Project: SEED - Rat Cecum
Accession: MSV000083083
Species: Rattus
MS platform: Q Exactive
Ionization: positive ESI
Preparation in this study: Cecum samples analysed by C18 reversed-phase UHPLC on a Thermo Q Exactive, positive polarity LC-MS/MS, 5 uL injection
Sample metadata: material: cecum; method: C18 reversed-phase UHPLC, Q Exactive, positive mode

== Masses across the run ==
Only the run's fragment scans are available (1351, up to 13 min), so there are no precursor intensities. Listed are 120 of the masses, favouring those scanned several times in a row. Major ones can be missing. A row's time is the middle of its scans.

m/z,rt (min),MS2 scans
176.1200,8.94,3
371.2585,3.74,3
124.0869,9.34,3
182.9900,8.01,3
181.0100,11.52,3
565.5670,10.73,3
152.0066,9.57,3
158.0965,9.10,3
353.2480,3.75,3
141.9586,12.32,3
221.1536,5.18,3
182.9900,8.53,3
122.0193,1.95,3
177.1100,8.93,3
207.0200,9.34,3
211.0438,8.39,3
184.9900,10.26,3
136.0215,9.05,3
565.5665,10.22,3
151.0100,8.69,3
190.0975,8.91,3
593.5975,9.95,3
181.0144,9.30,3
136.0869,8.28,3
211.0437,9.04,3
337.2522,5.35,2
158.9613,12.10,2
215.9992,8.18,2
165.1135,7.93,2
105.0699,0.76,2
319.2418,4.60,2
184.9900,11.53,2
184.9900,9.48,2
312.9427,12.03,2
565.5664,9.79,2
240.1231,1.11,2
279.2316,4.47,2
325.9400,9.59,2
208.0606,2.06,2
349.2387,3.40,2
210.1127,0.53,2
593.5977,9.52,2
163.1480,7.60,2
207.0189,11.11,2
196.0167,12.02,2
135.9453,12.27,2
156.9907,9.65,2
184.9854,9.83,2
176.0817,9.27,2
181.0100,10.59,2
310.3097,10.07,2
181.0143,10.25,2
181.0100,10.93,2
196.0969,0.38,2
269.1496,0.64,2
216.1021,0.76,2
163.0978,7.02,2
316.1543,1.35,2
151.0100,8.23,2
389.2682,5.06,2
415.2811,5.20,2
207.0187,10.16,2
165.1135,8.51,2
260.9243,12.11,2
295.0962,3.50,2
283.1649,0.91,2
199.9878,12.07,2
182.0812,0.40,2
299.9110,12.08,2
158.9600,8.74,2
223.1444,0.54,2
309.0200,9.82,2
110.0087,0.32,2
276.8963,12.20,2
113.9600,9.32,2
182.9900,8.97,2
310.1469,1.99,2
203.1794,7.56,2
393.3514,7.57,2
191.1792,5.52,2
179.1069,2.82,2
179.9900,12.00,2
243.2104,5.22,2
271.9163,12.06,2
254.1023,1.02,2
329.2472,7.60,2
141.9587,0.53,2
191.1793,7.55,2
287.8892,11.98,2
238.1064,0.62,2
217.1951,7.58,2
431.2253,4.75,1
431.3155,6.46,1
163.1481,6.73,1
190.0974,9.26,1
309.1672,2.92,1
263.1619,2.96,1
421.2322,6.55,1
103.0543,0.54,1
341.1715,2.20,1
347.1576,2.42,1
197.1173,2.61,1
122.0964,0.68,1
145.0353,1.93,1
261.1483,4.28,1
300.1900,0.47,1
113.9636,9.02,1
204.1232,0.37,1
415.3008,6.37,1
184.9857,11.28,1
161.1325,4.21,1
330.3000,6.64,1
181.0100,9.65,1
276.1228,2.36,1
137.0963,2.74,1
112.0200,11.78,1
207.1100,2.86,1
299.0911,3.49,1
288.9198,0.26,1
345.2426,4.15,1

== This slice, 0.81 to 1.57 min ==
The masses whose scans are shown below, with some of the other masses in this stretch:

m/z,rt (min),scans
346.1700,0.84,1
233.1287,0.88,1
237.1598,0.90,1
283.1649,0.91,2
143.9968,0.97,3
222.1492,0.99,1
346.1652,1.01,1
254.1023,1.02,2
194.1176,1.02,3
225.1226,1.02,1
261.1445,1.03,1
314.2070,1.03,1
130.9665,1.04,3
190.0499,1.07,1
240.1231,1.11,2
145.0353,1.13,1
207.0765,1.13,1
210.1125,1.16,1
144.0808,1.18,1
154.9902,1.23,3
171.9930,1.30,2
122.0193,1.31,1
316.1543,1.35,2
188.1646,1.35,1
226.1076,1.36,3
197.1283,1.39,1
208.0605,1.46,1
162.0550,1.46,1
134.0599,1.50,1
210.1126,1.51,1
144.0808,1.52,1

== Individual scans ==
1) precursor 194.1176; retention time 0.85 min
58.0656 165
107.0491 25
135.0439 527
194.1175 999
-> [M]+ of C11H16NO2; best candidate, uncertain: (4-carboxyphenyl)methyl-trimethylazanium, C[N+](C)(C)Cc1ccc(C(=O)O)cc1.
Assigned peaks: 194.1175 = C11H16NO2+ precursor | 135.0439 = C8H7O2+ (loss of C3H9N) | 107.0491 = C7H7O+ (loss of C4H9NO) | 58.0656 = C3H8N+
Candidates for C11H16NO2 [M]+, with the chance of each: (4-carboxyphenyl)methyl-trimethylazanium, C[N+](C)(C)Cc1ccc(C(=O)O)cc1 (58%) | (3-carboxyphenyl)methyl-trimethylazanium, C[N+](C)(C)Cc1cccc(C(=O)O)c1 (6%) | other (36%)

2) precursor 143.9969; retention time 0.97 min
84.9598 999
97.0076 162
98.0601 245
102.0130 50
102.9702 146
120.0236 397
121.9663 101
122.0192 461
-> Reads as inorganic or metal-containing ion. This scan alone may not settle the call.

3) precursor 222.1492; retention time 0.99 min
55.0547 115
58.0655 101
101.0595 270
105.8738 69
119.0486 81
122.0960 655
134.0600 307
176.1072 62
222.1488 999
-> The ion is C13H20NO2+. This scan alone may not settle the call.
Assigned peaks: 222.1488 = C13H20NO2+ precursor | 176.1072 = C11H14NO+ (loss of C2H6O) | 134.0600 = C8H8NO+ (loss of C5H12O) | 122.0960 = C8H12N+ | 119.0486 = C8H7O+ | 101.0595 = C5H9O2+ | 58.0655 = C3H8N+ | 55.0547 = C4H7+
Candidates for C13H20NO2 [M]+, with the chance of each: Cc1cc(C)[n+](CCCCC(=O)O)c(C)c1 (in silico) (12%) | other (88%)

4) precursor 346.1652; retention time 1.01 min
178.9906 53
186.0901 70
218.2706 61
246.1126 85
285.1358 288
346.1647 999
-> Best ion formula, uncertain: C19H24NO5+. This scan alone may not settle the call.
Assigned peaks: 346.1647 = C19H24NO5+ precursor | 285.1358 = C17H19NO3+• | 246.1126 = C14H16NO3+
Candidates for C19H23NO5 [M+H]+, with the chance of each: COc1cccc(OC)c1OCCNCC1COc2ccccc2O1 (21%) | COc1ccc(C=C2C(=O)N(CC(C)C)C(C)=C2C(=O)O)cc1OC (4%) | other (75%)

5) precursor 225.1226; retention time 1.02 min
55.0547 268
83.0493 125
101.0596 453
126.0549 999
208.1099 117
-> By mass alone: 126.0549 C6H8NO2+, 101.0596 C5H9O2+, 83.0493 C5H7O+, 55.0547 C4H7+. Tentative formulas, best first: C11H17N2O3+, score 0.43.

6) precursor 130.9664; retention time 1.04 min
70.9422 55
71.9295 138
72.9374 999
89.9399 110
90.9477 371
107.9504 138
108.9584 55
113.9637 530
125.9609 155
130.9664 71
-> Reads as inorganic or metal-containing ion.

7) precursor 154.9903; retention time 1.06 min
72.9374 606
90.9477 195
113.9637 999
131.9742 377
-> Reads as inorganic or metal-containing ion.

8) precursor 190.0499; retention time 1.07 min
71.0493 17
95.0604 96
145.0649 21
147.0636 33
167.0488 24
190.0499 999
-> The ion is C10H8NO3+. This scan alone may not settle the call.

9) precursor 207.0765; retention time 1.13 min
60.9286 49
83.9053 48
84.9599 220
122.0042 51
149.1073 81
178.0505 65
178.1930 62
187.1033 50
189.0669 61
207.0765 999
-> Best ion formula, uncertain: C10H11N2O3+. This scan alone may not settle the call.

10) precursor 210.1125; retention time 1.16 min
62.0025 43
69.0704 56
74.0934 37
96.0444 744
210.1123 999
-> Likely formula C11H15NO3 ([M+H]+, ion C11H16NO3+).
Assigned peaks: 210.1123 = C11H16NO3+ precursor | 96.0444 = C5H6NO+ | 69.0704 = C5H9+ | 62.0025 = C4N+

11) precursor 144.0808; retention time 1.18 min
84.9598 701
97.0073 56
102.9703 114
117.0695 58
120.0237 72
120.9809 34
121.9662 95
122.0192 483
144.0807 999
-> Reads as inorganic or metal-containing ion. This scan alone may not settle the call.

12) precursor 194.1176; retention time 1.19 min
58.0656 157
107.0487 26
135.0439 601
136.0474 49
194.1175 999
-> [M]+ of C11H16NO2; best candidate, uncertain: (4-carboxyphenyl)methyl-trimethylazanium, C[N+](C)(C)Cc1ccc(C(=O)O)cc1.
Assigned peaks: 194.1175 = C11H16NO2+ precursor | 135.0439 = C8H7O2+ (loss of C3H9N) | 107.0487 = C7H7O+ (loss of C4H9NO) | 58.0656 = C3H8N+
Candidates for C11H16NO2 [M]+, with the chance of each: (4-carboxyphenyl)methyl-trimethylazanium, C[N+](C)(C)Cc1ccc(C(=O)O)cc1 (57%) | (3-carboxyphenyl)methyl-trimethylazanium, C[N+](C)(C)Cc1cccc(C(=O)O)c1 (6%) | other (37%)

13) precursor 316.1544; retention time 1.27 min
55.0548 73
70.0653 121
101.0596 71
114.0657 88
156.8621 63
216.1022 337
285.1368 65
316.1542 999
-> Best ion formula, uncertain: C18H22NO4+.
Assigned peaks: 316.1542 = C18H22NO4+ precursor | 285.1368 = C17H19NO3+• | 216.1022 = C13H14NO2+ | 101.0596 = C5H9O2+ | 70.0653 = C4H8N+ | 55.0548 = C4H7+

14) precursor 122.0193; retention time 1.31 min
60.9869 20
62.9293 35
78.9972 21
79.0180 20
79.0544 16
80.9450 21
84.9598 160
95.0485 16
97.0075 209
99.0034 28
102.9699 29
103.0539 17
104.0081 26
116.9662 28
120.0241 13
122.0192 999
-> Mass differences fit H2O to 104.0081.

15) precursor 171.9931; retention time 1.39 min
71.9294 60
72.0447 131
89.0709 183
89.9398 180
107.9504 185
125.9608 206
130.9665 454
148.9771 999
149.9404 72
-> Reads as inorganic or metal-containing ion.

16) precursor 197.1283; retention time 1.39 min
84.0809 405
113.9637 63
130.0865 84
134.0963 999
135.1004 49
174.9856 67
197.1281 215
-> [M+H]+ of C10H16N2O2, probably alpha-Amino-1H-pyrrole-1-hexanoic acid, NC(CCCCn1cccc1)C(=O)O. Class: Carboxylic acids and derivatives.
Assigned peaks: 197.1281 = C10H17N2O2+ precursor | 134.0963 = C9H12N+ (loss of CH5NO2) | 130.0865 = C6H12NO2+ (loss of C4H5N) | 84.0809 = C5H10N+
Candidates for C10H16N2O2 [M+H]+, with the chance of each: alpha-Amino-1H-pyrrole-1-hexanoic acid, NC(CCCCn1cccc1)C(=O)O (72%) | other (28%)

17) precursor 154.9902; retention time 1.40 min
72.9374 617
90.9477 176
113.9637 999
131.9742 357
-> Reads as inorganic or metal-containing ion.

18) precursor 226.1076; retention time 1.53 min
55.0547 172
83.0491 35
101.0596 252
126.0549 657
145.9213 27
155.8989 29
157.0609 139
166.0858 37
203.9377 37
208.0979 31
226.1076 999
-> Best ion formula, uncertain: C11H16NO4+.
Assigned peaks: 226.1076 = C11H16NO4+ precursor | 166.0858 = C9H12NO2+ (loss of C2H4O2) | 126.0549 = C6H8NO2+ | 101.0596 = C5H9O2+ | 83.0491 = C5H7O+ | 55.0547 = C4H7+
Candidates for C11H15NO4 [M+H]+, with the chance of each: 5-(3-hydroxy-2-methyl-4-oxo-1-pyridinyl)pentanoic acid, Cc1c(O)c(=O)ccn1CCCCC(=O)O (35%) | other (65%)

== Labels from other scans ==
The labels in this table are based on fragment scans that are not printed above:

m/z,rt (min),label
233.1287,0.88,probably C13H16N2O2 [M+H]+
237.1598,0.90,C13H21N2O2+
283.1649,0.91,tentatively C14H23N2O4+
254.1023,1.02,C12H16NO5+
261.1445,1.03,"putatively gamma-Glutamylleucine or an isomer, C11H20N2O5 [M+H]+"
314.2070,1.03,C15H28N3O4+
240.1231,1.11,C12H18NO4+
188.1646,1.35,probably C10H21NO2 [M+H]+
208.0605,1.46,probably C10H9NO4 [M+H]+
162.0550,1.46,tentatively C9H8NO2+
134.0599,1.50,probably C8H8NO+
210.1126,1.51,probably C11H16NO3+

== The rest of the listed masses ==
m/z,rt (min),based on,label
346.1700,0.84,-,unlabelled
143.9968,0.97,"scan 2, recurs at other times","probably an inorganic or metal-containing ion (perhaps background, or a peak's tail)"
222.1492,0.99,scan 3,probably C13H20NO2+
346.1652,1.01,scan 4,tentatively C19H24NO5+
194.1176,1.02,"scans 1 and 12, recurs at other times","tentatively (4-carboxyphenyl)methyl-trimethylazanium, C11H16NO2 [M]+, usually a lab contaminant (perhaps background, or a peak's tail)"
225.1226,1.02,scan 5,unlabelled
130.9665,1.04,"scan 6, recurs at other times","probably an inorganic or metal-containing ion (perhaps background, or a peak's tail)"
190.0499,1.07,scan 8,probably C10H8NO3+
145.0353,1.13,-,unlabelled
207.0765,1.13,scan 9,tentatively C10H11N2O3+
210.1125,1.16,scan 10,probably C11H15NO3 [M+H]+
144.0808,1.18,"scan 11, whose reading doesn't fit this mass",unlabelled
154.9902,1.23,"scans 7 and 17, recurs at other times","probably an inorganic or metal-containing ion (perhaps background, or a peak's tail)"
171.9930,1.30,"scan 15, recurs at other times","probably an inorganic or metal-containing ion (perhaps background, or a peak's tail)"
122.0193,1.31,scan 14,unlabelled
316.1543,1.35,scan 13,tentatively C18H22NO4+
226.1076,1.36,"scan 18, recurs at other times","tentatively C11H16NO4+ (perhaps background, or a peak's tail)"
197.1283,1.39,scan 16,"likely alpha-Amino-1H-pyrrole-1-hexanoic acid, C10H16N2O2 [M+H]+"
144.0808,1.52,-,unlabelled